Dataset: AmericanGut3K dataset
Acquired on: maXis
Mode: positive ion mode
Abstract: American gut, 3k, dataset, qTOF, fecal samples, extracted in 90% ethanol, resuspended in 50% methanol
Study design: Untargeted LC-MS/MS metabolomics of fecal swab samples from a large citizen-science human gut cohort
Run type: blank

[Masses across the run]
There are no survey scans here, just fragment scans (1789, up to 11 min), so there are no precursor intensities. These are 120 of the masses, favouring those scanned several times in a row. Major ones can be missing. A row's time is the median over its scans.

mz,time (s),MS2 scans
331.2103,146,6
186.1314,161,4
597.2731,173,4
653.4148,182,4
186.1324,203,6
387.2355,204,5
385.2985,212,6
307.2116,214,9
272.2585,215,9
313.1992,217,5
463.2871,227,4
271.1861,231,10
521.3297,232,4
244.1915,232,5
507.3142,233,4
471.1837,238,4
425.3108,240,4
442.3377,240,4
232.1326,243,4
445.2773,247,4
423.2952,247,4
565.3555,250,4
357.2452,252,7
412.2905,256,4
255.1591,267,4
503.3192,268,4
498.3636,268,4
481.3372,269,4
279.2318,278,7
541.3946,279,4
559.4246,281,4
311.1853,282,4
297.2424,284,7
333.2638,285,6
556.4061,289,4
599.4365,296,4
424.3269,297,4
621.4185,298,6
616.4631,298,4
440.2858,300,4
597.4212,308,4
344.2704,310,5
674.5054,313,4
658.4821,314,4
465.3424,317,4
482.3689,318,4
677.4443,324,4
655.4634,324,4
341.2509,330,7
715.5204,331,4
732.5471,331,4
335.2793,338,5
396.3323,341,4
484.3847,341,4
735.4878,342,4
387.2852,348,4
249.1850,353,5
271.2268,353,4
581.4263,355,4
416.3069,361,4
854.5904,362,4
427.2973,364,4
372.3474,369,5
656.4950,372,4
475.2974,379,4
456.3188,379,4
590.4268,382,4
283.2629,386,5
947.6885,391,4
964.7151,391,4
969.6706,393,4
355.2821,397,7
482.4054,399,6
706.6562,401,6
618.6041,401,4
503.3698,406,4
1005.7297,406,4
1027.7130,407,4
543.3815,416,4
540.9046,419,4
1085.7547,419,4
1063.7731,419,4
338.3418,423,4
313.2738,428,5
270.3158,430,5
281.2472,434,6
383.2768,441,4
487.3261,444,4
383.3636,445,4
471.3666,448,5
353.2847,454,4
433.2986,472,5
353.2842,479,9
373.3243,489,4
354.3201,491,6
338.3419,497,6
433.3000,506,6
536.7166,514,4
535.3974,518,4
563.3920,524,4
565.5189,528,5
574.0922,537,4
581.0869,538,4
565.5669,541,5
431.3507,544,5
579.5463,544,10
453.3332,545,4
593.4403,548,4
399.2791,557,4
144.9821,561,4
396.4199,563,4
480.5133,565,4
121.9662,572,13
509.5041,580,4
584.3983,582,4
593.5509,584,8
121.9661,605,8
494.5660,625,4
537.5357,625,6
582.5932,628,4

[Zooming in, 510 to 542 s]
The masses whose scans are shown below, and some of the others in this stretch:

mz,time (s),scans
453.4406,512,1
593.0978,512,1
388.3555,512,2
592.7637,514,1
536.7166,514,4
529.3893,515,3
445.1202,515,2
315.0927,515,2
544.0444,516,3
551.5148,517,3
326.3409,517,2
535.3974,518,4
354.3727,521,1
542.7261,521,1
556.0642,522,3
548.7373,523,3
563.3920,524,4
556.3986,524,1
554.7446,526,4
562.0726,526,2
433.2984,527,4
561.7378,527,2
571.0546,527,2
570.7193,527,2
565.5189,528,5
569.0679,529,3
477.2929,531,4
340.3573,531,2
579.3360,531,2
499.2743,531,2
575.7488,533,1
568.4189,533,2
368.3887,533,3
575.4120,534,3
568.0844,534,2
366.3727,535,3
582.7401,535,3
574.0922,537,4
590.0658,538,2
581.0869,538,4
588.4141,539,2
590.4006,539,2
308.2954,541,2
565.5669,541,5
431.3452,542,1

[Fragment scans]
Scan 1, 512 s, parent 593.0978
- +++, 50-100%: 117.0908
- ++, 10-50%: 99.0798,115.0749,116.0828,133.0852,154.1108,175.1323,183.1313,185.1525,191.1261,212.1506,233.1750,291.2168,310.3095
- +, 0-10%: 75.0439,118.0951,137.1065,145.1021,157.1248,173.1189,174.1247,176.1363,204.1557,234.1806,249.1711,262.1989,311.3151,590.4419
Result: By mass alone: 137.1065 C8H13N2+, 75.0439 C3H7O2+.

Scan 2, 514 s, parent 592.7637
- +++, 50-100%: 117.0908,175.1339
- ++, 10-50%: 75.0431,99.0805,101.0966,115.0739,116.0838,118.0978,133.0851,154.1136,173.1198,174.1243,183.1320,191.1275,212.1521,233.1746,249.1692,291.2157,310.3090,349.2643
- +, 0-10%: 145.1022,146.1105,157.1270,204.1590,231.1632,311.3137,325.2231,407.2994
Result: By mass alone: 118.0978 C4H12N3O+, 101.0966 C6H13O+, 99.0805 C6H11O+, 75.0431 C3H7O2+.

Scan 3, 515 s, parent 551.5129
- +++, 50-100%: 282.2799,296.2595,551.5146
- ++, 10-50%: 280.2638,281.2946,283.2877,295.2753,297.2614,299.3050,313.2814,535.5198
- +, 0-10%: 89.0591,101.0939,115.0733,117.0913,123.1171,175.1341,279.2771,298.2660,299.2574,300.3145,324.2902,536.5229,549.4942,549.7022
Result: By mass alone: 117.0913 C6H13O2+. Formula candidates: C34H67N2O3+, score 0.26.

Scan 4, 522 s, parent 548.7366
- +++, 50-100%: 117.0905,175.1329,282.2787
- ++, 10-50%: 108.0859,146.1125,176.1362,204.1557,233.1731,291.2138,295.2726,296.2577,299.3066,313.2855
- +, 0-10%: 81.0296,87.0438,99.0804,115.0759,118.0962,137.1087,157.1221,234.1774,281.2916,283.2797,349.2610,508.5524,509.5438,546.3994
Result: By mass alone: 115.0759 C6H11O2+, 87.0438 C4H7O2+.

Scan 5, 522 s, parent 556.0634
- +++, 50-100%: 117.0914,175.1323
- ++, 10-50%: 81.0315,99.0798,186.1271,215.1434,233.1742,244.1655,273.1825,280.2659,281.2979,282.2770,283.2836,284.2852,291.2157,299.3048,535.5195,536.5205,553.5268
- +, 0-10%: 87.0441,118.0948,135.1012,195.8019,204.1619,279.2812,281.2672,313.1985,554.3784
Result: By mass alone: 135.1012 C6H15O3+, 117.0914 C6H13O2+, 87.0441 C4H7O2+.

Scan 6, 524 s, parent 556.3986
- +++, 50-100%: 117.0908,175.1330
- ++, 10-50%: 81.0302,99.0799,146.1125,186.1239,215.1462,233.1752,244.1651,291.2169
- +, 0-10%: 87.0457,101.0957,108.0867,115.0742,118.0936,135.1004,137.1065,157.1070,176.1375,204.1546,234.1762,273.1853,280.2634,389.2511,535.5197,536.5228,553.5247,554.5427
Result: Best ion formula, uncertain: C34H54NO5+. This scan alone may not settle the call. Confidence 0.65.
Peak assignments: m/z 99.0799 C6H11O+; m/z 101.0957 C6H13O+; m/z 115.0742 C6H11O2+; m/z 117.0908 C6H13O2+; m/z 135.1004 C6H15O3+; m/z 175.1330 C9H19O3+; m/z 233.1752 C12H25O4+; m/z 273.1853 C18H25O2+; m/z 280.2634 C18H34NO+; m/z 291.2169 C15H31O5+

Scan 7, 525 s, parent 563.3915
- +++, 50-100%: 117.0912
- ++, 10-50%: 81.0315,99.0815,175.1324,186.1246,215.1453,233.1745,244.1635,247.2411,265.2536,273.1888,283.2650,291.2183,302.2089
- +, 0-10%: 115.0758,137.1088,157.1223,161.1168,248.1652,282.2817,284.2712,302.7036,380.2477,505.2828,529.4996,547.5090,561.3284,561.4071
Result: Best ion formula, uncertain: C33H55O7+. This scan alone may not settle the call. Confidence 0.77.
Peak assignments: m/z 115.0758 C6H11O2+; m/z 117.0912 C6H13O2+; m/z 157.1223 C9H17O2+; m/z 161.1168 C8H17O3+; m/z 175.1324 C9H19O3+; m/z 233.1745 C12H25O4+; m/z 247.2411 C18H31+; m/z 265.2536 C18H33O+

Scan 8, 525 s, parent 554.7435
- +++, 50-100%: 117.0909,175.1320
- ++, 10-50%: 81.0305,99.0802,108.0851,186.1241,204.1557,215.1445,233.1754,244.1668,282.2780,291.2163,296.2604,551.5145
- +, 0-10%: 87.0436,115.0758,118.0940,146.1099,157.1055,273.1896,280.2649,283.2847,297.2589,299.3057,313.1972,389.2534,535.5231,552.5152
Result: By mass alone: 115.0758 C6H11O2+, 87.0436 C4H7O2+.

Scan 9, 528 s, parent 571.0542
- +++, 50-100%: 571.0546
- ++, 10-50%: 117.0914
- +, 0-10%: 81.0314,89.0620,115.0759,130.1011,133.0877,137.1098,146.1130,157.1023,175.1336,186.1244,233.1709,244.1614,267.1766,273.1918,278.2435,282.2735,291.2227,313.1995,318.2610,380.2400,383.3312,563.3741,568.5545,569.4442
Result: By mass alone: 117.0914 C6H13O2+, 115.0759 C6H11O2+.

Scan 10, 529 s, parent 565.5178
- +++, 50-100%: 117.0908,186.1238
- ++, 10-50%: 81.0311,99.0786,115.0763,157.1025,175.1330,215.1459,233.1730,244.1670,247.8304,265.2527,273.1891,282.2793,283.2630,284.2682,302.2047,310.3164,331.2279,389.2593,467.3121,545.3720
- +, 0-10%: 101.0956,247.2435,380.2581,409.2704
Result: Best ion formula, uncertain: C36H69O4+. This scan alone may not settle the call. Confidence 0.79.
Peak assignments: m/z 101.0956 C6H13O+; m/z 117.0908 C6H13O2+; m/z 175.1330 C9H19O3+; m/z 233.1730 C12H25O4+; m/z 265.2527 C18H33O+; m/z 283.2630 C18H35O2+

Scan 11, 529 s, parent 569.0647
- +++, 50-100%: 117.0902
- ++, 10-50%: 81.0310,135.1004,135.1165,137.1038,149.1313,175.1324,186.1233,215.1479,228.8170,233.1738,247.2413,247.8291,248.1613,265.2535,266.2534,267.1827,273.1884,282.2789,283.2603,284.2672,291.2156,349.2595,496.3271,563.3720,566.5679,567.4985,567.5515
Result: By mass alone: 149.1313 C11H17+, 135.1165 C10H15+, 135.1004 C6H15O3+.

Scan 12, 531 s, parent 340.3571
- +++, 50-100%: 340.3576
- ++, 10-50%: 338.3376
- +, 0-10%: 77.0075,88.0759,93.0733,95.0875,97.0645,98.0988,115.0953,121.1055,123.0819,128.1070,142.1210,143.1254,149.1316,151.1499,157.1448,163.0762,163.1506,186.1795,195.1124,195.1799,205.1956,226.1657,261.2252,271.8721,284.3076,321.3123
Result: Best ion formula, uncertain: C22H46NO+.

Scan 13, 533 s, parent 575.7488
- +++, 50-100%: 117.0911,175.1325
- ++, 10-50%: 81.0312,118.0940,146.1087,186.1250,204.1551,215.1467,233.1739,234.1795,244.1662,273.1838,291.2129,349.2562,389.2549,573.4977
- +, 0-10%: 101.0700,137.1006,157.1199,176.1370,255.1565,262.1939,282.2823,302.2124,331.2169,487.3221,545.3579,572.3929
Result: By mass alone: 117.0911 C6H13O2+, 101.0700 C4H9N2O+.

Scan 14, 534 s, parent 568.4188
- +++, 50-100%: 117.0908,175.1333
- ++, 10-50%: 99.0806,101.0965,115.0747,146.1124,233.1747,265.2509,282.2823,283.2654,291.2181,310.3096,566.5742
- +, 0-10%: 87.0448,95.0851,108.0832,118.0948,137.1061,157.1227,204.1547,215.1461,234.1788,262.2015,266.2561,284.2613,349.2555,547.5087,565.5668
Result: Best ion formula, uncertain: C32H58NO7+. Confidence 0.51.
Peak assignments: m/z 87.0448 C4H7O2+; m/z 95.0851 C7H11+; m/z 99.0806 C6H11O+; m/z 101.0965 C6H13O+; m/z 115.0747 C6H11O2+; m/z 117.0908 C6H13O2+; m/z 157.1227 C9H17O2+; m/z 175.1333 C9H19O3+; m/z 233.1747 C12H25O4+; m/z 262.2015 C13H28NO4+; m/z 265.2509 C18H33O+; m/z 291.2181 C18H29NO2+•; m/z 310.3096 C20H40NO+; m/z 349.2555 C18H37O6+

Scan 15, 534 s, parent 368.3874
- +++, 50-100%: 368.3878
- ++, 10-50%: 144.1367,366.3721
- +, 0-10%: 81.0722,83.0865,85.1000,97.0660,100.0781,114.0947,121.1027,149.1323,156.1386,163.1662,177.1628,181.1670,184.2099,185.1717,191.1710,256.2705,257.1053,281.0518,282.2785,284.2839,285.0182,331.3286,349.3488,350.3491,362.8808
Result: Best ion formula, uncertain: C24H50NO+. This scan alone may not settle the call.

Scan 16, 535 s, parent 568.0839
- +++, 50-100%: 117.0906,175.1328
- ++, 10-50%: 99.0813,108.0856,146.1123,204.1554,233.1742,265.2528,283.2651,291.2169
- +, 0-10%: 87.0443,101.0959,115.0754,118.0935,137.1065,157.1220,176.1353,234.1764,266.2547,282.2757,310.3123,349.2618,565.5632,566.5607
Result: By mass alone: 137.1065 C8H13N2+, 115.0754 C6H11O2+, 99.0813 C6H11O+, 87.0443 C4H7O2+.

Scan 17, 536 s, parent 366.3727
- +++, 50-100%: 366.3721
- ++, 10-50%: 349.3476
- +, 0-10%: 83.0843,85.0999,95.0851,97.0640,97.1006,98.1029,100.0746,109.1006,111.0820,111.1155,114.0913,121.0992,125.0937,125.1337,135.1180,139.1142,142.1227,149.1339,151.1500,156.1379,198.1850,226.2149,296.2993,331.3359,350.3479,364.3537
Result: Tentatively the lipid FA 24:1 amide (C24H47NO, [M+H]+). Confidence 0.65.
Peak assignments: m/z 83.0843 C6H11+; m/z 95.0851 C7H11+; m/z 97.0640 C6H9O+; m/z 97.1006 C7H13+; m/z 100.0746 C5H10NO+; m/z 109.1006 C8H13+; m/z 114.0913 C6H12NO+; m/z 142.1227 C8H16NO+; m/z 156.1379 C9H18NO+; m/z 198.1850 C12H24NO+; m/z 226.2149 C14H28NO+; m/z 331.3359 C24H43+; m/z 349.3476 C24H45O+; m/z 366.3721 precursor

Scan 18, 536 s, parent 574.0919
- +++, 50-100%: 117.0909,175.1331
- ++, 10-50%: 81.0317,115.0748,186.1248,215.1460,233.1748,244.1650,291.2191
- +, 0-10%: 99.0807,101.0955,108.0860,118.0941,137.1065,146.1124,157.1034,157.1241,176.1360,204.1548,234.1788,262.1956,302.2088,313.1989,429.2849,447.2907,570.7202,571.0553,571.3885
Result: By mass alone: 137.1065 C8H13N2+, 99.0807 C6H11O+.

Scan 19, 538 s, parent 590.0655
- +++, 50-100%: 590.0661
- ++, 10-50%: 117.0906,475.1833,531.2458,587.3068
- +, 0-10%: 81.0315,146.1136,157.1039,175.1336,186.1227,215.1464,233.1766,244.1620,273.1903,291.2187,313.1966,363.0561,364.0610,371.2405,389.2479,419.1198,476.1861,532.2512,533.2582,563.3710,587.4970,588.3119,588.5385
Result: Reads as inorganic or metal-containing ion. This scan alone may not settle the call. Confidence 0.78.

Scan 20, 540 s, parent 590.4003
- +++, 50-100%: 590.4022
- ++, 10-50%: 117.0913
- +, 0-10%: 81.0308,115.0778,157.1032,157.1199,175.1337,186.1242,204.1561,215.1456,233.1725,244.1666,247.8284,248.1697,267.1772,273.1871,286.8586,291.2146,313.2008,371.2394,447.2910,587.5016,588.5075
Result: Best ion formula, uncertain: C32H57NNaO7+. This ion alone may not settle the call. Confidence 0.65.
Peak assignments: m/z 81.0308 C3H6NaO+; m/z 117.0913 C6H13O2+; m/z 186.1242 C11H17NNa+; m/z 244.1666 C14H23NNaO+; m/z 291.2146 C15H31O5+; m/z 313.2008 C17H29O5+; m/z 371.2394 C18H36NaO6+; m/z 590.4022 precursor

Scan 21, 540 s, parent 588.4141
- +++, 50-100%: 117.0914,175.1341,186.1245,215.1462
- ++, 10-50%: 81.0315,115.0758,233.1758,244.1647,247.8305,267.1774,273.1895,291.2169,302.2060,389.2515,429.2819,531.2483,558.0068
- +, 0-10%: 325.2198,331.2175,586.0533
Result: By mass alone: 117.0914 C6H13O2+, 115.0758 C6H11O2+.

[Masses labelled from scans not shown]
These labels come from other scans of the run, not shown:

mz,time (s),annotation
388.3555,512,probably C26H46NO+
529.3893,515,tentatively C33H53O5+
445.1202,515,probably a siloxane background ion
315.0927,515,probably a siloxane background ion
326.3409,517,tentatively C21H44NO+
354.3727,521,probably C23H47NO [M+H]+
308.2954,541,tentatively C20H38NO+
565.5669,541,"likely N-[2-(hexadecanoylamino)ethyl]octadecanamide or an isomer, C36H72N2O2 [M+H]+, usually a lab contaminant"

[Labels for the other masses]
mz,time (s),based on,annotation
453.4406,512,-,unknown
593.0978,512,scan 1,unknown
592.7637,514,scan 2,unknown
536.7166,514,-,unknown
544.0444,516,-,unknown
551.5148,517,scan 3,unknown
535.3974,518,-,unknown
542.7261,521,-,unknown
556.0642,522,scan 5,unknown
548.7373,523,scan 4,unknown
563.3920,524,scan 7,tentatively C33H55O7+
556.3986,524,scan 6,tentatively C34H54NO5+
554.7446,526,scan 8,unknown
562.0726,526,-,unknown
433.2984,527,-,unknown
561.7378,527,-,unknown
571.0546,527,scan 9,unknown
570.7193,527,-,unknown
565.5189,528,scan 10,tentatively C36H69O4+
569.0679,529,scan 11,unknown
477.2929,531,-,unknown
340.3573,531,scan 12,tentatively C22H46NO+
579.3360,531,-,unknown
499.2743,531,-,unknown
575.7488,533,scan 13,unknown
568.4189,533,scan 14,tentatively C32H58NO7+
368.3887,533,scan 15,tentatively C24H50NO+
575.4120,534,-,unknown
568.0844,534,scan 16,unknown
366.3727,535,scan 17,"tentatively FA 24:1 amide, C24H47NO [M+H]+, usually a lab contaminant"
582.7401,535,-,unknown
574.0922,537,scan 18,unknown
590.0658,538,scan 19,probably an inorganic or metal-containing ion
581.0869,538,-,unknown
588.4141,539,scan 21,unknown
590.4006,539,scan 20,tentatively C32H57NNaO7+
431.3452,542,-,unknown